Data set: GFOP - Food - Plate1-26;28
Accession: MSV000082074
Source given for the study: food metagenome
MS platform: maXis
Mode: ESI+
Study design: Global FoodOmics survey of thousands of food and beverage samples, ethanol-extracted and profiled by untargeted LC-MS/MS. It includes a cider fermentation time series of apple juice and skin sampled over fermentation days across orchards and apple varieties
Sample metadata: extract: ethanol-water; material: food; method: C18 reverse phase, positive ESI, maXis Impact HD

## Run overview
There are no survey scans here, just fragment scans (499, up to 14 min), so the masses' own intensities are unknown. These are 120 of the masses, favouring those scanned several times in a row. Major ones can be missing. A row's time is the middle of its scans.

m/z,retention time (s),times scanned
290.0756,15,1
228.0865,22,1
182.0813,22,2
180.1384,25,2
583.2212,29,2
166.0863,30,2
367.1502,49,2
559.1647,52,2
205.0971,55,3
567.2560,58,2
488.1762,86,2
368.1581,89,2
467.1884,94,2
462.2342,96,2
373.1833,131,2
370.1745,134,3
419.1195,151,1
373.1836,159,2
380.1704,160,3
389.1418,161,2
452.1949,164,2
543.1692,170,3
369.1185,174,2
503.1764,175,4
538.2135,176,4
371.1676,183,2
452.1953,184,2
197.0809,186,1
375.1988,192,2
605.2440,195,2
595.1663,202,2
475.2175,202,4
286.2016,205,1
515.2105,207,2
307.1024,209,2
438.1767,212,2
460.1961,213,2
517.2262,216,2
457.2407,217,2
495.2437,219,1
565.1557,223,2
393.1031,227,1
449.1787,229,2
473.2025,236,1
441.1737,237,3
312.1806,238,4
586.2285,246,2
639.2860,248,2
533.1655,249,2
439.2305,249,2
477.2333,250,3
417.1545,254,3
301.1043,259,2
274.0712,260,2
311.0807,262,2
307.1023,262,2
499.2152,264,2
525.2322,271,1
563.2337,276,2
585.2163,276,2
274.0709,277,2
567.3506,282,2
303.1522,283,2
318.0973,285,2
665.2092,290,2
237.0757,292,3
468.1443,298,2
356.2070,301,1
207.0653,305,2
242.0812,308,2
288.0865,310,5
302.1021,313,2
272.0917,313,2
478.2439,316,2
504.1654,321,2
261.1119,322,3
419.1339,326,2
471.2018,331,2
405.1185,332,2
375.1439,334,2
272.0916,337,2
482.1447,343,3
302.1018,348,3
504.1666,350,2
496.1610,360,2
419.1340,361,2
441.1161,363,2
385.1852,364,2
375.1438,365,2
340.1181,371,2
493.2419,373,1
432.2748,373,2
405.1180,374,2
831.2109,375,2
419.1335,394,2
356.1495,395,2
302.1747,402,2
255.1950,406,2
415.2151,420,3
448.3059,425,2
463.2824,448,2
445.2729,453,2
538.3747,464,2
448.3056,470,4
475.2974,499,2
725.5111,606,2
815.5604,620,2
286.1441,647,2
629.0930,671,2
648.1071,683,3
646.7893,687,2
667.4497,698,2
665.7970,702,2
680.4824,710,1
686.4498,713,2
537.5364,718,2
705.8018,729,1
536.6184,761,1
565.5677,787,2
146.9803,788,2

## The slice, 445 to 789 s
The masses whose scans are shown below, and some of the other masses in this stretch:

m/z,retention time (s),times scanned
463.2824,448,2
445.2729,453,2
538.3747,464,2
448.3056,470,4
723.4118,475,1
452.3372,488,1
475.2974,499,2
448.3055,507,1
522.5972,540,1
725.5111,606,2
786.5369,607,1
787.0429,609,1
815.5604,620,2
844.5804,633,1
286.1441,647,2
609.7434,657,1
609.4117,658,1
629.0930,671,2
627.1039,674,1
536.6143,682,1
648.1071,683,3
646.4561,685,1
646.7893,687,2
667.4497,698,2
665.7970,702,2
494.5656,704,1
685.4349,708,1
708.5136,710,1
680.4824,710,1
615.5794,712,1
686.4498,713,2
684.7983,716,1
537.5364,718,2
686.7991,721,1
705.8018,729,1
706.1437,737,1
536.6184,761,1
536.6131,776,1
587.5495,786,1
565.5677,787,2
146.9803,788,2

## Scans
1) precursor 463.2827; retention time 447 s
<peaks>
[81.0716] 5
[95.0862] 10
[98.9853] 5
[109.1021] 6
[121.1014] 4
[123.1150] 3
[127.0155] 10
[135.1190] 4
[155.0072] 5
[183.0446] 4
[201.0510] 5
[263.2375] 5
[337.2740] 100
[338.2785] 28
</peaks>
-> Tentative composition C23H44O7P+. This spectrum alone may not be enough to confirm it.
Ranked candidates for C23H43O7P [M+H]+:
  CCCCCC=CCC=CCCCCCCCC(=O)OCC(O)COP(=O)(O)OCC, p=0.31
  something else, p=0.69
Annotated peaks:
  337.2740 C21H37O3+
  263.2375 C18H31O+
  183.0446 C12H7O2+
  127.0155 C2H8O4P+
  121.1014 C9H13+
  109.1021 C8H13+
  95.0862 C7H11+

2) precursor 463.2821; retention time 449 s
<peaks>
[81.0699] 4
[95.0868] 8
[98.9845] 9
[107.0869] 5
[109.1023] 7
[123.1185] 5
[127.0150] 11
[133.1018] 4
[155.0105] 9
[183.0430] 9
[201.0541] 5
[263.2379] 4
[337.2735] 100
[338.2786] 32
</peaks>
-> [M+H]+ of C23H43O7P; a weak lead is CCCCCC=CCC=CCCCCCCCC(=O)OCC(O)COP(=O)(O)OCC or something close to it. Class: Glycerophospholipids.
Ranked candidates for C23H43O7P [M+H]+:
  CCCCCC=CCC=CCCCCCCCC(=O)OCC(O)COP(=O)(O)OCC, p=0.41
  CCCCCC=CCC=CCCCCCCCC(=O)OC(CO)COP(=O)(O)OCC (in silico), p=0.05
  something else, p=0.54
Annotated peaks:
  337.2735 C21H37O3+
  263.2379 C18H31O+
  201.0541 C12H9O3+
  155.0105 C3H8O5P+
  133.1018 C10H13+
  127.0150 C2H8O4P+
  98.9845 H4O4P+

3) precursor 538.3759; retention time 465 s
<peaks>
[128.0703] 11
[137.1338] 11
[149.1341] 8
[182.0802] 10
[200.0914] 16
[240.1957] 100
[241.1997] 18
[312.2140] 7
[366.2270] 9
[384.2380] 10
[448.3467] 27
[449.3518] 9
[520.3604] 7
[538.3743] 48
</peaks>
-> Tentative composition C30H52NO7+.
Annotated peaks:
  538.3743 precursor
  384.2380 C20H34NO6+
  366.2270 C20H32NO5+
  240.1957 C14H26NO2+
  200.0914 C9H14NO4+
  128.0703 C6H10NO2+

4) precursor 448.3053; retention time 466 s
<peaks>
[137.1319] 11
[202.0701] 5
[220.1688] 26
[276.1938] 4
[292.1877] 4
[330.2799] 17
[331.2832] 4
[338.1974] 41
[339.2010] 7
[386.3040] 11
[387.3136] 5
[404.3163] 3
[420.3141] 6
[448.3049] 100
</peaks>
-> Tentative composition C26H42NO5+.
Annotated peaks:
  448.3049 precursor
  404.3163 C25H42NO3+ (CO2 lost)
  387.3136 C25H41NO2+•
  338.1974 C18H28NO5+
  330.2799 C22H36NO+
  220.1688 C14H22NO+
  137.1319 C10H17+

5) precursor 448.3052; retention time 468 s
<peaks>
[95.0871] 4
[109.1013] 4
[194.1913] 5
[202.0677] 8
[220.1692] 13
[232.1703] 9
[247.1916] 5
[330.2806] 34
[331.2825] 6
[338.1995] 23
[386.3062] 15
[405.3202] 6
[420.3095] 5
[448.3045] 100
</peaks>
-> Tentative composition C26H42NO5+.
Annotated peaks:
  448.3045 precursor
  420.3095 C25H42NO4+ (CO lost)
  386.3062 C25H40NO2+ (CH2O3 lost)
  330.2806 C22H36NO+
  232.1703 C15H22NO+
  220.1692 C14H22NO+
  194.1913 C13H24N+
  109.1013 C8H13+

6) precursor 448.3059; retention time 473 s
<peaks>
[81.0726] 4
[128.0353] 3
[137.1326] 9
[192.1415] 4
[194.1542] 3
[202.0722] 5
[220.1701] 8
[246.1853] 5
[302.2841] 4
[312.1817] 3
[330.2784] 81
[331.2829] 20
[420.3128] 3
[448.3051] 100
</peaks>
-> Ion C26H42NO5+, likely [M+H]+ of C26H41NO5; structure open.
Ranked candidates for C26H41NO5 [M+H]+:
  CC1CC2C3CCC4N(C)C(=O)CCC4(C)C3CCC2(C)C1C(C)OC(=O)CCC(=O)O, p=0.18
  something else, p=0.82
Annotated peaks:
  448.3051 precursor
  330.2784 C22H36NO+
  312.1817 C16H26NO5+
  302.2841 C21H36N+
  246.1853 C16H24NO+
  220.1701 C14H22NO+
  137.1326 C10H17+

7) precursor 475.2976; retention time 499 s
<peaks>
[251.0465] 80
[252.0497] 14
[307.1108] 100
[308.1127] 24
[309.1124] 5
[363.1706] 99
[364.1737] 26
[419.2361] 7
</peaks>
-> Ion C28H44O4P+, likely [M+H]+ of C28H43O4P; structure open.

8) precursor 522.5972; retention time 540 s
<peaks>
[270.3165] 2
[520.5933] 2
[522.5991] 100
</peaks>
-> The ion is C36H76N+. Class: Organonitrogen compounds. A better scan would help confirm this.
Annotated peaks:
  270.3165 C18H40N+

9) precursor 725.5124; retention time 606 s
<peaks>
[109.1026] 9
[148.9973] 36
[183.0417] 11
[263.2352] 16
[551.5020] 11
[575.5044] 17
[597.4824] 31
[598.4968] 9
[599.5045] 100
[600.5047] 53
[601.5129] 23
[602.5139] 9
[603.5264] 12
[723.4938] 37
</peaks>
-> [M+H]+ of C41H73O8P; a weak lead is CCCCCC=CCC=CCCCCCCCC(=O)OCC(COP(=O)(O)OCC)OC(=O)CCCCCCCC=CCC=CCCCCC or something close to it. Class: Glycerophospholipids.
Annotated peaks:
  599.5045 C39H67O4+
  575.5044 C37H67O4+
  551.5020 C35H67O4+
  183.0417 C5H12O5P+

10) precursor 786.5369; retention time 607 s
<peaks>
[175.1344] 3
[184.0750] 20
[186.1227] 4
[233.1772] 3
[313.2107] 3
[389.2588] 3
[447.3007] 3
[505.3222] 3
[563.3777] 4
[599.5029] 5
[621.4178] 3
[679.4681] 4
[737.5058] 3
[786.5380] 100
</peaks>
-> Tentative composition C44H78NNaO7P+. This ion alone may not settle the call.
Annotated peaks:
  786.5380 precursor
  621.4178 C35H60NO6P+•
  233.1772 C15H23NO+•
  184.0750 C12H10NO+

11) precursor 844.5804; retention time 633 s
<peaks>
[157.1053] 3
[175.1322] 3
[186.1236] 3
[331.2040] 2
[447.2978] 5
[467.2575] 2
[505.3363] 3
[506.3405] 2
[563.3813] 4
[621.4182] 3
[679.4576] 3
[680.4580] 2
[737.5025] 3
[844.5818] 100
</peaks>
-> Tentative composition C47H84NNaO8P+. This ion alone may not settle the call.

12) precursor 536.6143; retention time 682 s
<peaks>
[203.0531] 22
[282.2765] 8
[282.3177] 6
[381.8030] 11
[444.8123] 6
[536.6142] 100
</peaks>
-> Tentative composition C37H78N+. A better scan would help confirm this.

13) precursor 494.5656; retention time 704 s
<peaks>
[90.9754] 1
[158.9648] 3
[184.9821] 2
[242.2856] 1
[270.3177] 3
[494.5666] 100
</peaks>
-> The ion is C34H72N+.

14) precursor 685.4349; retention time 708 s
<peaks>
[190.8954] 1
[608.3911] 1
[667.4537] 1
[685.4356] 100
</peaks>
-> Tentative composition C42H63NaO4P+. This ion alone may not settle the call.

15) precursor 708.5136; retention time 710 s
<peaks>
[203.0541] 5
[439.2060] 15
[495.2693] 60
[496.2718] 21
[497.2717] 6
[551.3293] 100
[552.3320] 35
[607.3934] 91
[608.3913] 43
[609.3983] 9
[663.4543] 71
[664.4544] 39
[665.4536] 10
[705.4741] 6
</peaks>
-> Losses from the precursor: C2H7N to 663.4543. Ranked ion formulas (unconfirmed): C51H66NO+, score 0.44.

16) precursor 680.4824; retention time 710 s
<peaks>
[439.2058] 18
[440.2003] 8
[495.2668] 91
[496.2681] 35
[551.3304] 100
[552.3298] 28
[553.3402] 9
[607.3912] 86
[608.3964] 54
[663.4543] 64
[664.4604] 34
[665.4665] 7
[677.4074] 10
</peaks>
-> [M+NH4]+ of C42H63O4P, probably Tris(2,4-di-tert-butylphenyl)phosphate, CC(C)(C)c1ccc(OP(=O)(Oc2ccc(C(C)(C)C)cc2C(C)(C)C)Oc2ccc(C(C)(C)C)cc2C(C)(C)C)c(C(C)(C)C)c1. Class: Organic phosphoric acids and derivatives.
Ranked candidates for C42H63O4P [M+NH4]+:
  Tris(2,4-di-tert-butylphenyl)phosphate, CC(C)(C)c1ccc(OP(=O)(Oc2ccc(C(C)(C)C)cc2C(C)(C)C)Oc2ccc(C(C)(C)C)cc2C(C)(C)C)c(C(C)(C)C)c1, p=0.80
  something else, p=0.20
Annotated peaks:
  664.4604 C42H65O4P+•
  663.4543 C42H64O4P+ (NH3 lost)
  607.3912 C38H56O4P+ (C4H11N lost)
  551.3304 C34H48O4P+
  495.2668 C30H40O4P+
  440.2003 C25H31NO4P+

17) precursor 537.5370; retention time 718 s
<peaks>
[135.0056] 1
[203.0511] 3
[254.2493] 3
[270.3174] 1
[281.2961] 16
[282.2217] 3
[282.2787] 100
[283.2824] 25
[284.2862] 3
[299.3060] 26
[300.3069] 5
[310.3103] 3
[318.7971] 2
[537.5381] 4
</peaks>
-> [M+H]+ of C34H68N2O2; a weak lead is N-[2-(hexadecanoylamino)ethyl]hexadecanamide, CCCCCCCCCCCCCCCC(=O)NCCNC(=O)CCCCCCCCCCCCCCC or something close to it. Class: Fatty Acyls.
Annotated peaks:
  537.5381 precursor
  299.3060 C18H39N2O+
  282.2787 C18H36NO+
  281.2961 C18H37N2+

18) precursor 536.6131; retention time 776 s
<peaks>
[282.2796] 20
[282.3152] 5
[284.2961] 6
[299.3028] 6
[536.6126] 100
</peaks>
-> Tentative composition C37H78N+.

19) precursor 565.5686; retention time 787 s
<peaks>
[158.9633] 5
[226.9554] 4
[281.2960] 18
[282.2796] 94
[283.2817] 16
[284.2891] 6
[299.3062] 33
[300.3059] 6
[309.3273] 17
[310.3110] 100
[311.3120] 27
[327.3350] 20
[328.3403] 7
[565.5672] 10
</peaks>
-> [M+H]+ of C36H72N2O2; a weak lead is N-[2-(hexadecanoylamino)ethyl]octadecanamide, CCCCCCCCCCCCCCCCCC(=O)NCCNC(=O)CCCCCCCCCCCCCCC or something close to it. Class: Fatty Acyls.
Annotated peaks:
  565.5672 precursor
  310.3110 C20H40NO+
  309.3273 C20H41N2+
  299.3062 C18H39N2O+
  282.2796 C18H36NO+
  281.2960 C18H37N2+

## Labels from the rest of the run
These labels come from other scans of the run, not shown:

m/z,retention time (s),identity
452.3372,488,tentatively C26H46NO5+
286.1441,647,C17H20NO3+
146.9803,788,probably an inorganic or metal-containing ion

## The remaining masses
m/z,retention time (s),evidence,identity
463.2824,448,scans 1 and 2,"tentatively CCCCCC=CCC=CCCCCCCCC(=O)OCC(O)COP(=O)(O)OCC or an isomer, C23H43O7P [M+H]+"
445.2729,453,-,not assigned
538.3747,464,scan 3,tentatively C30H52NO7+
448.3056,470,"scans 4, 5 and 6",probably C26H41NO5 [M+H]+
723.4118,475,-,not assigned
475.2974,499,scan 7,probably C28H43O4P [M+H]+
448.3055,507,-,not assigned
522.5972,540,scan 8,probably C36H76N+
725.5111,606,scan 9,"tentatively CCCCCC=CCC=CCCCCCCCC(=O)OCC(COP(=O)(O)OCC)OC(=O)CCCCCCCC=CCC=CCCCCC or an isomer, C41H73O8P [M+H]+"
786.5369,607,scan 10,tentatively C44H78NNaO7P+
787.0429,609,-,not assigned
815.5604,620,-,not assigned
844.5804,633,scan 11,tentatively C47H84NNaO8P+
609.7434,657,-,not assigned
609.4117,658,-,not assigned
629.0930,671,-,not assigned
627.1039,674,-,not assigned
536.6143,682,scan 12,tentatively C37H78N+
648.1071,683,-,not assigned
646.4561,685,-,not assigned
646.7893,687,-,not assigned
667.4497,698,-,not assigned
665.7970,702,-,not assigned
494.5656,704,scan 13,probably C34H72N+
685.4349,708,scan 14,tentatively C42H63NaO4P+
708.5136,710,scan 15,not assigned
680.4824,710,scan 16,"likely Tris(2,4-di-tert-butylphenyl)phosphate, C42H63O4P [M+NH4]+, usually a lab contaminant"
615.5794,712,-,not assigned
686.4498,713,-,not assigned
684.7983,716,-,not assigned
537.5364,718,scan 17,"tentatively N-[2-(hexadecanoylamino)ethyl]hexadecanamide or an isomer, C34H68N2O2 [M+H]+, usually a lab contaminant"
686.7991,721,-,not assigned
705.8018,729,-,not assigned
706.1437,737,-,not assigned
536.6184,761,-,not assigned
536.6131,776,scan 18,tentatively C37H78N+
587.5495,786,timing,"probably [M+Na]+ of the molecule that gives 565.5677 (tentatively N-[2-(hexadecanoylamino)ethyl]octadecanamide or an isomer), usually a lab contaminant"
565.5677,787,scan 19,"tentatively N-[2-(hexadecanoylamino)ethyl]octadecanamide or an isomer, C36H72N2O2 [M+H]+, usually a lab contaminant"

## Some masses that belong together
- At 787 s, 2 masses probably come from one molecule, tentatively N-[2-(hexadecanoylamino)ethyl]octadecanamide or an isomer (C36H72N2O2), usually a lab contaminant: 565.5677 [M+H]+ and 587.5495 [M+Na]+.